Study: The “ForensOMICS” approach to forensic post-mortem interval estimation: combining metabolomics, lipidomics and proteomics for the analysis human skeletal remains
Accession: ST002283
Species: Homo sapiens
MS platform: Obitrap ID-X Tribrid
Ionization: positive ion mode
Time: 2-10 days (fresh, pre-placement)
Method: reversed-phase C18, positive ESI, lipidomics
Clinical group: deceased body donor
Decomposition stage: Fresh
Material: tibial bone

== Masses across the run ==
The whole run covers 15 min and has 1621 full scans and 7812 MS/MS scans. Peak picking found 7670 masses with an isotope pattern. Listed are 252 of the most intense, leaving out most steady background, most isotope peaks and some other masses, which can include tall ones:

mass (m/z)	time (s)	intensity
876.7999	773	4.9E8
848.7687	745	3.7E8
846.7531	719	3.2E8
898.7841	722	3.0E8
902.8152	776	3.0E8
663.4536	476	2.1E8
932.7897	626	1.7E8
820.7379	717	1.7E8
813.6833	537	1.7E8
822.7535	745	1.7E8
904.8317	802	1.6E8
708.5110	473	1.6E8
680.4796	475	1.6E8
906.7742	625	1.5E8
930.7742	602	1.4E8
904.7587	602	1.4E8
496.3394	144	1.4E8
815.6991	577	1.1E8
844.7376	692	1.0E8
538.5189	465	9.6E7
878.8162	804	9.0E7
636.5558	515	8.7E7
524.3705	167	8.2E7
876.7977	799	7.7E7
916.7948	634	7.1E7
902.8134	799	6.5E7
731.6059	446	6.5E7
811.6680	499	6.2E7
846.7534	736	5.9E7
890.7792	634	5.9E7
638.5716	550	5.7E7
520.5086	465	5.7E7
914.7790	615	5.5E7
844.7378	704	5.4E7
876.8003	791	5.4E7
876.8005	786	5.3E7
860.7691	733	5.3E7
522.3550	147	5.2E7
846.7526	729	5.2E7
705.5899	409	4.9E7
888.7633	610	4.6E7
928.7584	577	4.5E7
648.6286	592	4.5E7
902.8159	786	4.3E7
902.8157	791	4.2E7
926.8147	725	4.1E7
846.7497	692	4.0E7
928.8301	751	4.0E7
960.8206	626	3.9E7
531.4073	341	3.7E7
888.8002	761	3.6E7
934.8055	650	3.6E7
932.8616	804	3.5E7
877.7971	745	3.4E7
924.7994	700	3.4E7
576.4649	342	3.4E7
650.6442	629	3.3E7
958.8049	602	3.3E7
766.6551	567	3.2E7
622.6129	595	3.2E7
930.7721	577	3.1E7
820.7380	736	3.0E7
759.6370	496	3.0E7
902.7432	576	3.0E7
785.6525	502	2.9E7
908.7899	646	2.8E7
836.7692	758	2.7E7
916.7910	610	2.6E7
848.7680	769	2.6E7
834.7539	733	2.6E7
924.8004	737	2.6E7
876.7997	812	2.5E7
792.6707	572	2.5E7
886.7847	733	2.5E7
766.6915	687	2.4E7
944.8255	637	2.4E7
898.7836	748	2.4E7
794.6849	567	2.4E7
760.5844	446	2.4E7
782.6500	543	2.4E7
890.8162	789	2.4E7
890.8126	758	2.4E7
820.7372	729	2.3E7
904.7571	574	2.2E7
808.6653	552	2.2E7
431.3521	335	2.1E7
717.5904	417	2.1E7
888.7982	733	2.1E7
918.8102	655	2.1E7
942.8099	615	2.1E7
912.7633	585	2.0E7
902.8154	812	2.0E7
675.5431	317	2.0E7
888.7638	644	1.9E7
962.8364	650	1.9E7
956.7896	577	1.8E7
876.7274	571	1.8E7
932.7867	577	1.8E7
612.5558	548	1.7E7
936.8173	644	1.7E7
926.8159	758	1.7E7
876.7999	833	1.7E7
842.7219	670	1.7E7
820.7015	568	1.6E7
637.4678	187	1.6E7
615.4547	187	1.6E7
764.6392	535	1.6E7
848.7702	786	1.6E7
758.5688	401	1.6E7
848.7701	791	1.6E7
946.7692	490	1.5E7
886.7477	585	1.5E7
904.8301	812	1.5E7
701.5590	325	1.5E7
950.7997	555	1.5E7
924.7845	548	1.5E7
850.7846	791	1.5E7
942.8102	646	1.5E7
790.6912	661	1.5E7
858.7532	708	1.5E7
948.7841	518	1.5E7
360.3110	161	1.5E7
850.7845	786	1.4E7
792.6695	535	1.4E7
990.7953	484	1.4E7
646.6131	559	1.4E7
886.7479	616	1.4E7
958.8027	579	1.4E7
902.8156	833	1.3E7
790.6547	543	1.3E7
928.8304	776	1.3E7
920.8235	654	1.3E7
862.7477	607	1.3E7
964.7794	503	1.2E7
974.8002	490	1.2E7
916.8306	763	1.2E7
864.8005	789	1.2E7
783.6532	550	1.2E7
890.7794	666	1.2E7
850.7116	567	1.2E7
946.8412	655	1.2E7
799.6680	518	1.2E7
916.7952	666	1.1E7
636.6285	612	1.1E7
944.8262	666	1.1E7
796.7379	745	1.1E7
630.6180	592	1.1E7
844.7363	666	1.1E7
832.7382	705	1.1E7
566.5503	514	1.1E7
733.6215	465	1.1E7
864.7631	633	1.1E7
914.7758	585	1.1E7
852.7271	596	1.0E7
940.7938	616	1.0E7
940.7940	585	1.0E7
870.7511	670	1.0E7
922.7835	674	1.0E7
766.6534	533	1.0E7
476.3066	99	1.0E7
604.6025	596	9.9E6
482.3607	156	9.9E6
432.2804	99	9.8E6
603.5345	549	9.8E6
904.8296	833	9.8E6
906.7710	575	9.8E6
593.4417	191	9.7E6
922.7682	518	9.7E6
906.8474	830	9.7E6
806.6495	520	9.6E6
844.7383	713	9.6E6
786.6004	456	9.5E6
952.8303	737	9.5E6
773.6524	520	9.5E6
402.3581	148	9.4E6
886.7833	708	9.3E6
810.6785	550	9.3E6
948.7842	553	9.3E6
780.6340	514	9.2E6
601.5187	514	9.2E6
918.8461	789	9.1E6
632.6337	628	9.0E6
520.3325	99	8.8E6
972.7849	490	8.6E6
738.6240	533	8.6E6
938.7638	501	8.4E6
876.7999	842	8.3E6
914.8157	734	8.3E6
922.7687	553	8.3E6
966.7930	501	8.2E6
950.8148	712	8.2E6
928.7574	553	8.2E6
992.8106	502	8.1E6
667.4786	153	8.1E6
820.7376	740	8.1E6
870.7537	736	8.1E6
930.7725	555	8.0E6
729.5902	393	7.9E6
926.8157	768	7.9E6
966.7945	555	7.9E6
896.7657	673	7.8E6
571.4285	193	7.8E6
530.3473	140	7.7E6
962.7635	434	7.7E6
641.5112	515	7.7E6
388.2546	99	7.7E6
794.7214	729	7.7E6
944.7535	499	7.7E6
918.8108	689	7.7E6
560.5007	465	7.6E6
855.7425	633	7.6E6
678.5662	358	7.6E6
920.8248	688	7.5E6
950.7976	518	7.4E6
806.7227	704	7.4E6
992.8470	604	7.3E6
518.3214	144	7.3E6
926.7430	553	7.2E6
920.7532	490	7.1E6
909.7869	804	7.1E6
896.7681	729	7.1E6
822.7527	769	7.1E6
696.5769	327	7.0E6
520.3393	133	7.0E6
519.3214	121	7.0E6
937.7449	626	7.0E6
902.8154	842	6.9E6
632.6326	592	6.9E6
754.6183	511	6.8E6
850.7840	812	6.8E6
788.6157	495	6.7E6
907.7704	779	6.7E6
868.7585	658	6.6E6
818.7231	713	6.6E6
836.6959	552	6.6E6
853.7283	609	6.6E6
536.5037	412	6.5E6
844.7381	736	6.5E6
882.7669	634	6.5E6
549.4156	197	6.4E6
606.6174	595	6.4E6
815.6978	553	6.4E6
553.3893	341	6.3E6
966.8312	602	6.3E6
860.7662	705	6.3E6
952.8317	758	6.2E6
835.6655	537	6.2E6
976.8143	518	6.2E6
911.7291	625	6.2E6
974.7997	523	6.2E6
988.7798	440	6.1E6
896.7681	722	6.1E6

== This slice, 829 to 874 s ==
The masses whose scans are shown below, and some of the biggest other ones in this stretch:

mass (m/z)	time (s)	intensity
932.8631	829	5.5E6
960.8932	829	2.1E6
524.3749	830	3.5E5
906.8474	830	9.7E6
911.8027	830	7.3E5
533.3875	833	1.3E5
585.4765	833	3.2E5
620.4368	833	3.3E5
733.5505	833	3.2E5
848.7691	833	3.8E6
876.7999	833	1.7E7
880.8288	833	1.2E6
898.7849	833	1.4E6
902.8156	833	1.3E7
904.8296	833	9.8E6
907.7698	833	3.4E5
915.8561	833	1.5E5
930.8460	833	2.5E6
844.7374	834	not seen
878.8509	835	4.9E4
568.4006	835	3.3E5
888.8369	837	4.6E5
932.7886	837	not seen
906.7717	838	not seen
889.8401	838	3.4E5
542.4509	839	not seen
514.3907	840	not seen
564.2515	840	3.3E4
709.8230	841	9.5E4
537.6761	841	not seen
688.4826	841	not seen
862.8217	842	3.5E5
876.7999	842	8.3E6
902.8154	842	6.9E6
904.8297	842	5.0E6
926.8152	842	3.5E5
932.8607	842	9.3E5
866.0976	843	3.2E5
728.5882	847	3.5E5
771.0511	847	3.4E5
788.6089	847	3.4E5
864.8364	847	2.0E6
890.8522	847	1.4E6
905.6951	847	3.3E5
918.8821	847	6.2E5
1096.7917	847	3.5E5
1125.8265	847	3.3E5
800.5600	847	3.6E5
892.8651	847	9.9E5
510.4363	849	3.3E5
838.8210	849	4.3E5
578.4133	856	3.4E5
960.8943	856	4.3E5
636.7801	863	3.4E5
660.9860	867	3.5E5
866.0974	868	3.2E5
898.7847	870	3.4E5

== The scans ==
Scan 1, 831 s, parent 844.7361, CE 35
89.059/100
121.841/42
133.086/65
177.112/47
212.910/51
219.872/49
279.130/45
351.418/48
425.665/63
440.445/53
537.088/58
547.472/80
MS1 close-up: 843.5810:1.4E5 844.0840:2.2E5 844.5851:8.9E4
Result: Ion formula probably C53H98NO6+. Much of the strong signal is not assigned to this ion.

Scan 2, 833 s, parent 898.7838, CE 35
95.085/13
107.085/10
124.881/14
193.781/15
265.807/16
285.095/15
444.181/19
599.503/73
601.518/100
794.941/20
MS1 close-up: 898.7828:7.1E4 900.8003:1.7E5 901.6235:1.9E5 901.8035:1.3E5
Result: Likely formula C57H100O6 ([M+NH4]+, ion C57H104NO6+).
Annotated peaks:
  95.085 = C7H11+
  107.085 = C8H11+
  599.503 = C39H67O4+
  601.518 = C39H69O4+

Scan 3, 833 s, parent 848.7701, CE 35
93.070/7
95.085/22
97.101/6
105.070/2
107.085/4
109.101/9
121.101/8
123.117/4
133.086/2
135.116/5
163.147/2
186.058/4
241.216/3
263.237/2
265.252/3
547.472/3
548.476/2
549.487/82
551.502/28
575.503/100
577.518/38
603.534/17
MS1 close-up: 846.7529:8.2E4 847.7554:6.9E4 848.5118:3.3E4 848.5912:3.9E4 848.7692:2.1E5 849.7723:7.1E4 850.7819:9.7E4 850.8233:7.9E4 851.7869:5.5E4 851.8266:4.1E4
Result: triacylglycerol; TG 50:2; C53H98O6; [M+NH4]+. Only the total of carbons and double bonds is known.
Annotated peaks:
  93.070 = C7H9+
  95.085 = C7H11+
  97.101 = C7H13+
  107.085 = C8H11+
  109.101 = C8H13+
  121.101 = C9H13+
  135.116 = C10H15+
  549.487 = C35H65O4+
  551.502 = C35H67O4+
  575.503 = C37H67O4+
  577.518 = C37H69O4+
  603.534 = C39H71O4+

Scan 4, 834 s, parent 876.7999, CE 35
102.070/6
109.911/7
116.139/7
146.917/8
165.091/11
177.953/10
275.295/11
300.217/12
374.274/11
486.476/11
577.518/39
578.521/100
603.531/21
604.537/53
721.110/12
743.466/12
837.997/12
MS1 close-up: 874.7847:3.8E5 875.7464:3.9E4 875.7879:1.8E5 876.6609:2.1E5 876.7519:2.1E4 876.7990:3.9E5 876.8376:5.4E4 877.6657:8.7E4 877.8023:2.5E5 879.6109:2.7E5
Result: triacylglycerol; TG 52:2; C55H102O6; [M+NH4]+.
Annotated peaks:
  165.091 = C10H13O2+
  300.217 = C16H30NO4+
  577.518 = C37H69O4+
  603.531 = C39H71O4+

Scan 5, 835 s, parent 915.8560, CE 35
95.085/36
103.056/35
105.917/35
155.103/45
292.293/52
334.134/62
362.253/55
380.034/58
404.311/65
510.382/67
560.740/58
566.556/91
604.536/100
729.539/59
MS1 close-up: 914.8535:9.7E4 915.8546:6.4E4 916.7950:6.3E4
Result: Ion formula probably C59H112NO5+. The selected precursor is its M+1 isotope peak.

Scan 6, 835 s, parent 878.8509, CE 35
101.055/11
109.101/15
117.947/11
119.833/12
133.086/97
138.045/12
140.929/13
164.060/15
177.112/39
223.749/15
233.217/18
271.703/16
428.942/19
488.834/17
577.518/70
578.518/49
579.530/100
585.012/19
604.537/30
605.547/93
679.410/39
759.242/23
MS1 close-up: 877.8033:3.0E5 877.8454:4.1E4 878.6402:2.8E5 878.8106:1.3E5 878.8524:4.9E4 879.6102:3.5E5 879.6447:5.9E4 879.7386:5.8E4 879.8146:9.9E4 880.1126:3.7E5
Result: Fragments with one fitting formula: 133.086 C6H13O3+, 109.101 C8H13+. Often a marker: 133.086 (polyethylene glycol unit); isomers are possible. The spectrum may be mixed.

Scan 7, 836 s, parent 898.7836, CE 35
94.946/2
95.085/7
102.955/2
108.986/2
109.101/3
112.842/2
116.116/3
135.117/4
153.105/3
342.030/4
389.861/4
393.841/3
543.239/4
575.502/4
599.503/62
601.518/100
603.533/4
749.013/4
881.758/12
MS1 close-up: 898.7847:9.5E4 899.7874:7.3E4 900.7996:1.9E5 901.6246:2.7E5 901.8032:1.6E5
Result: Likely formula C57H100O6 ([M+NH4]+, ion C57H104NO6+). Class: Glycerolipids.
Annotated peaks:
  95.085 = C7H11+
  575.502 = C37H67O4+
  599.503 = C39H67O4+
  601.518 = C39H69O4+
  603.533 = C39H71O4+
  881.758 = C57H101O6+ loss of NH3

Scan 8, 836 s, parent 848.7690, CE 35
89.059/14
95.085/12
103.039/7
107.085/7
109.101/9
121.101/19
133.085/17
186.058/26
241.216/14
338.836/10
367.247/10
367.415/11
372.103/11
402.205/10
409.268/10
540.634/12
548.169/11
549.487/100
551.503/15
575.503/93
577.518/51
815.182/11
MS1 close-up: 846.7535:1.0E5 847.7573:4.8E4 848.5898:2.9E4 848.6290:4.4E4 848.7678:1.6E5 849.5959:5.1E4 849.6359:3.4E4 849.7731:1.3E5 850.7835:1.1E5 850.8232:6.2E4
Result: [M+NH4]+ of TG 50:2, C53H98O6 (rule-based lipid annotation). Sum composition; the individual chains are not resolved.
Annotated peaks:
  95.085 = C7H11+
  103.039 = C4H7O3+
  107.085 = C8H11+
  109.101 = C8H13+
  121.101 = C9H13+
  241.216 = C15H29O2+
  367.247 = C21H35O5+
  549.487 = C35H65O4+
  551.503 = C35H67O4+
  575.503 = C37H67O4+
  577.518 = C37H69O4+

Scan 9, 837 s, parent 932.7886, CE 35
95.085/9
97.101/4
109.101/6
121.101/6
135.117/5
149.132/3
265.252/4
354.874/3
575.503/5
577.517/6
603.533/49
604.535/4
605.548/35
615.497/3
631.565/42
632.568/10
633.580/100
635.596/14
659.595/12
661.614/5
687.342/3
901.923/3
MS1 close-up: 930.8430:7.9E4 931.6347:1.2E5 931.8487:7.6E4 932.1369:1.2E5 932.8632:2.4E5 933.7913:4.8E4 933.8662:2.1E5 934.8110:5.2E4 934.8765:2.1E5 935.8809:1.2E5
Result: Ion formula probably C57H106NO8+.
Annotated peaks:
  95.085 = C7H11+
  97.101 = C7H13+
  109.101 = C8H13+
  121.101 = C9H13+
  135.117 = C10H15+
  575.503 = C37H67O4+
  577.517 = C37H69O4+
  603.533 = C39H71O4+
  605.548 = C39H73O4+
  631.565 = C41H75O4+
  633.580 = C41H77O4+
  635.596 = C41H79O4+
  659.595 = C43H79O4+

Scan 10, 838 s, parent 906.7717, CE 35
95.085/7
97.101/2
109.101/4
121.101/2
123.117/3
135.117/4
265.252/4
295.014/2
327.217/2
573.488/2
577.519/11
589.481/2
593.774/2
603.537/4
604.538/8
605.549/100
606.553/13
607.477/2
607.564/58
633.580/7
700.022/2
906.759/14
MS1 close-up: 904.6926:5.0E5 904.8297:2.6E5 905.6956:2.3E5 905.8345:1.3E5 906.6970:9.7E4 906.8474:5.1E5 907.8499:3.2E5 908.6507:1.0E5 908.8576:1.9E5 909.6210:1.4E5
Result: Ion formula probably C55H104NO8+.
Annotated peaks:
  95.085 = C7H11+
  109.101 = C8H13+
  135.117 = C10H15+
  265.252 = C18H33O+
  577.519 = C37H69O4+
  605.549 = C39H73O4+
  607.564 = C39H75O4+
  633.580 = C41H77O4+

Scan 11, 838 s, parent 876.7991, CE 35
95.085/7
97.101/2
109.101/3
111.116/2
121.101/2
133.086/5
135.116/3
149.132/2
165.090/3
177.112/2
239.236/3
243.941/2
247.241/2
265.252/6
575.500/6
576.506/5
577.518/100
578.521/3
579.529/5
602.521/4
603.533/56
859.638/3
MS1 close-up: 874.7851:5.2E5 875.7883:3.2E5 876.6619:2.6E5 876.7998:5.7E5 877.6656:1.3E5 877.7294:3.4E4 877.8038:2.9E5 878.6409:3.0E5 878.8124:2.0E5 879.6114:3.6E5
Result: triacylglycerol; TG 52:2; C55H102O6; [M+NH4]+.
Annotated peaks:
  95.085 = C7H11+
  265.252 = C18H33O+
  575.500 = C37H67O4+
  577.518 = C37H69O4+
  603.533 = C39H71O4+

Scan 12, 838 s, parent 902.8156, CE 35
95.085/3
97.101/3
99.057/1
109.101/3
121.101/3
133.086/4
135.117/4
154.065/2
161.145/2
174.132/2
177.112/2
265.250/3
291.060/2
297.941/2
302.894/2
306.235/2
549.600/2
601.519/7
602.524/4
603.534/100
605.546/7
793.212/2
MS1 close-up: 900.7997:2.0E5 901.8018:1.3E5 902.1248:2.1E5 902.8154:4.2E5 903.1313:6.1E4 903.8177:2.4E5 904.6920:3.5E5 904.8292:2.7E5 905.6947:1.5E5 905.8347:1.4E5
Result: [M+NH4]+ of TG 54:3, C57H104O6 (rule-based lipid annotation).
Annotated peaks:
  601.519 = C39H69O4+
  603.534 = C39H71O4+

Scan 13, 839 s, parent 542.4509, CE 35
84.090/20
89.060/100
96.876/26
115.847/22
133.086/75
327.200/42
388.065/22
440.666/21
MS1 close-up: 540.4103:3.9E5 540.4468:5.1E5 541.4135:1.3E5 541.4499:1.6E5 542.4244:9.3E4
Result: Fragments with one fitting formula: 133.086 C6H13O3+, 89.060 C4H9O2+. Often a marker: 133.086 (polyethylene glycol unit), 89.060 (polyethylene glycol unit); isomers are possible.

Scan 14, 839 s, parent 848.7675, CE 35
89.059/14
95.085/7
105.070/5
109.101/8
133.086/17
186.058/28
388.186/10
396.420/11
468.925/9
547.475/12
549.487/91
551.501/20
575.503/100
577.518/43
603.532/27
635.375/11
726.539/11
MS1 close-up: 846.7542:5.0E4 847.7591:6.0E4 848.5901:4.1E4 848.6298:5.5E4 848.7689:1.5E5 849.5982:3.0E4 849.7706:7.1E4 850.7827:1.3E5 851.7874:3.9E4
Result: triacylglycerol; TG 50:2; C53H98O6; [M+NH4]+.
Annotated peaks:
  95.085 = C7H11+
  105.070 = C8H9+
  109.101 = C8H13+
  396.420 = C26H54NO+
  549.487 = C35H65O4+
  551.501 = C35H67O4+
  575.503 = C37H67O4+
  577.518 = C37H69O4+
  603.532 = C39H71O4+

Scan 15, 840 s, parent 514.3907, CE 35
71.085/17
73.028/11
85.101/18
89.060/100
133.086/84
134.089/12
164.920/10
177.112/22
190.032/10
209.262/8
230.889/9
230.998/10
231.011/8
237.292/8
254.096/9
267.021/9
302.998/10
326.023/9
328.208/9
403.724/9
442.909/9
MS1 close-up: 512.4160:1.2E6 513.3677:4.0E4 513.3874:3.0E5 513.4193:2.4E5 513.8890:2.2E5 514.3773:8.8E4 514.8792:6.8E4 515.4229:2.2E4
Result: Fragments with one fitting formula: 133.086 C6H13O3+, 89.060 C4H9O2+, 85.101 C6H13+, 73.028 C3H5O2+, 71.085 C5H11+. Often a marker: 133.086 (polyethylene glycol unit), 89.060 (polyethylene glycol unit); isomers are possible.

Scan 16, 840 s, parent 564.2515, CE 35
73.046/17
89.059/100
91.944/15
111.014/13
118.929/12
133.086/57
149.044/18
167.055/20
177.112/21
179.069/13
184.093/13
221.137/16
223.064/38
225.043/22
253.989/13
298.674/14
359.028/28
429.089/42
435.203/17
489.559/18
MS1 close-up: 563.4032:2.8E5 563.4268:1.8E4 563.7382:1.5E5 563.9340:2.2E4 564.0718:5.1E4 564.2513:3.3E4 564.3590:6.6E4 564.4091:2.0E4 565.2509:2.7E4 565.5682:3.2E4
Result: Fragments with one fitting formula: 149.044 C5H9O5+, 133.086 C6H13O3+, 89.059 C4H9O2+. Often a marker: 133.086 (polyethylene glycol unit), 89.059 (polyethylene glycol unit); isomers are possible. The spectrum may be mixed.

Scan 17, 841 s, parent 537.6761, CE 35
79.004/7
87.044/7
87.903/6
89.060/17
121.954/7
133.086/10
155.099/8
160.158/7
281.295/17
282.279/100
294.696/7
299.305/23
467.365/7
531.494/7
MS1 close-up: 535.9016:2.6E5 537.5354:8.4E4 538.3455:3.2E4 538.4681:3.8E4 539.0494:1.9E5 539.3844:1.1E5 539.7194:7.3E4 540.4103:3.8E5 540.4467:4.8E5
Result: Fragments with one fitting formula: 133.086 C6H13O3+, 89.060 C4H9O2+, 87.044 C4H7O2+. Often a marker: 89.060 (polyethylene glycol unit); isomers are possible.

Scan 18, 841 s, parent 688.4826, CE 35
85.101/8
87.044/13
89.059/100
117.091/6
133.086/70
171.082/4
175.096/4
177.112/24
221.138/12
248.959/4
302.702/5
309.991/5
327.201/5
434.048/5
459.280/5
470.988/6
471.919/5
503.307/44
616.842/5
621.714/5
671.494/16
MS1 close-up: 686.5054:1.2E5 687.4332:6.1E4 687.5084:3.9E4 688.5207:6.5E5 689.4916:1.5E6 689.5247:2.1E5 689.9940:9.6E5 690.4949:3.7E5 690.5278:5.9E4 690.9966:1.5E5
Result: Fragments with one fitting formula: 133.086 C6H13O3+, 117.091 C6H13O2+, 89.059 C4H9O2+, 87.044 C4H7O2+, 85.101 C6H13+. Often a marker: 133.086 (polyethylene glycol unit), 89.059 (polyethylene glycol unit); isomers are possible. Candidate ion formulas, none certain: C33H70NO13+ 0.28.

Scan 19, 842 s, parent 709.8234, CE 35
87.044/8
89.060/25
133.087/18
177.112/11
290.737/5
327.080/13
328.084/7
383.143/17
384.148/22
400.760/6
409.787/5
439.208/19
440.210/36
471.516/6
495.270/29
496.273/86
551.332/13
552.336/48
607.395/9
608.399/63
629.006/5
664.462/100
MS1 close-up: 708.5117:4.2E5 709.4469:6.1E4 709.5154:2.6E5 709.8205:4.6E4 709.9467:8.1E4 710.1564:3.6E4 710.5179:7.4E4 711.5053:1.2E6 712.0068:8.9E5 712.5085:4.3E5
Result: Fragments with one fitting formula: 89.060 C4H9O2+, 87.044 C4H7O2+. Often a marker: 89.060 (polyethylene glycol unit); isomers are possible. The spectrum may be mixed.

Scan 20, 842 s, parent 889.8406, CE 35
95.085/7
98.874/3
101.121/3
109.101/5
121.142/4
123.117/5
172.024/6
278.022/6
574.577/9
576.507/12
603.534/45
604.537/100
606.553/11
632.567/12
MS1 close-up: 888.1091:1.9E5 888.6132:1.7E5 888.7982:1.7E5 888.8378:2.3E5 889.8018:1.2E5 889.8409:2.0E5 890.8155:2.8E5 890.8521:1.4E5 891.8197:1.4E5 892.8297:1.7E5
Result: The ion is C57H110NO5+. The selected precursor is its M+1 isotope peak.

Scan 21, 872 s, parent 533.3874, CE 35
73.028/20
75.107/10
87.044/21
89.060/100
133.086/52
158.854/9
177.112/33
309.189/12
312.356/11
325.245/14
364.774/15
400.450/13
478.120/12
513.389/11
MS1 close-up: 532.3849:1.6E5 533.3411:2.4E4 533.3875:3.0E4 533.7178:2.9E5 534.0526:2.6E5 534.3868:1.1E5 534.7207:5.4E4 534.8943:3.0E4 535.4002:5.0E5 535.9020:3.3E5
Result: Fragments with one fitting formula: 133.086 C6H13O3+, 89.060 C4H9O2+, 87.044 C4H7O2+, 73.028 C3H5O2+. Often a marker: 133.086 (polyethylene glycol unit), 89.060 (polyethylene glycol unit); isomers are possible. The spectrum may be mixed.

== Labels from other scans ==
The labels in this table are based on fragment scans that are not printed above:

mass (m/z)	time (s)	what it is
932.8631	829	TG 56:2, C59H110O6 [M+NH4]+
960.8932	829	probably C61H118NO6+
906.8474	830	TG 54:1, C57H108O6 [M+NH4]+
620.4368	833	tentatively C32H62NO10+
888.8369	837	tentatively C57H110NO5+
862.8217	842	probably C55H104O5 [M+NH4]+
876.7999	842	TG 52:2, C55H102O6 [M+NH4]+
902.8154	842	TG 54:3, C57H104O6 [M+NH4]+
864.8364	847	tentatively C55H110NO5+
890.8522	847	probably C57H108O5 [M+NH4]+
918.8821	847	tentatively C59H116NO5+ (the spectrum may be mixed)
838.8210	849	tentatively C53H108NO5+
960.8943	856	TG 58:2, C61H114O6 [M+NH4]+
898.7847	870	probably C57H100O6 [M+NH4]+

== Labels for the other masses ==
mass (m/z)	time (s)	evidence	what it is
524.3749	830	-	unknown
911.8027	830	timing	probably [M+Na]+ of the molecule that gives 906.8474 (TG 54:1)
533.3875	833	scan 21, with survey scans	probably an isotope peak of 532.3846
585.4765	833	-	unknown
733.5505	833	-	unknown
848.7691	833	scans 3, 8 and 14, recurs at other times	TG 50:2, C53H98O6 [M+NH4]+ (perhaps background, or a peak's tail)
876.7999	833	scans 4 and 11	TG 52:2, C55H102O6 [M+NH4]+
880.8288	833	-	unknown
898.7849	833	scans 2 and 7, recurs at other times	probably C57H100O6 [M+NH4]+ (perhaps background, or a peak's tail)
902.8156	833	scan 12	TG 54:3, C57H104O6 [M+NH4]+
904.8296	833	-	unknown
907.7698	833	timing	probably [M+Na]+ of the molecule that gives 902.8156 (TG 54:3)
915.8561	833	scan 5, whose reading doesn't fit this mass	unknown
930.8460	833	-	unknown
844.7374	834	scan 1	tentatively C53H98NO6+ (the spectrum may be mixed) (not in the survey scan, so doubtful)
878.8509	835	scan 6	unknown
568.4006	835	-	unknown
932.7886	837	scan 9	tentatively C57H106NO8+ (not in the survey scan, so doubtful)
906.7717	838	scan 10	tentatively C55H104NO8+ (not in the survey scan, so doubtful)
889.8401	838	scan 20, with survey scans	probably an isotope peak of 888.8369
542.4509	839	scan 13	unknown
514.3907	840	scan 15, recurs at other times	unknown (perhaps background, or a peak's tail)
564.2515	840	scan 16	unknown
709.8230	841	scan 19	unknown
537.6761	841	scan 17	unknown
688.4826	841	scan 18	unknown
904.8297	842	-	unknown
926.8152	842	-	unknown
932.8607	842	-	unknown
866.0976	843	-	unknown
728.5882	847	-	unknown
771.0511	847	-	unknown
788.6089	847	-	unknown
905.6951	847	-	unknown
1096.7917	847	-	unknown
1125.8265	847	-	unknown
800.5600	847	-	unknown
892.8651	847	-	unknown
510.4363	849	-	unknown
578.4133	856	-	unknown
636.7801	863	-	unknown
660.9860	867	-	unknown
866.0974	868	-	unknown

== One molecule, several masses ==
- At 830 s, 2 masses probably come from one molecule, TG 54:1 (C57H108O6): 906.8474 [M+NH4]+ and 911.8027 [M+Na]+.
- At 833 s, 2 masses probably come from one molecule, TG 54:3 (C57H104O6): 902.8156 [M+NH4]+ and 907.7698 [M+Na]+.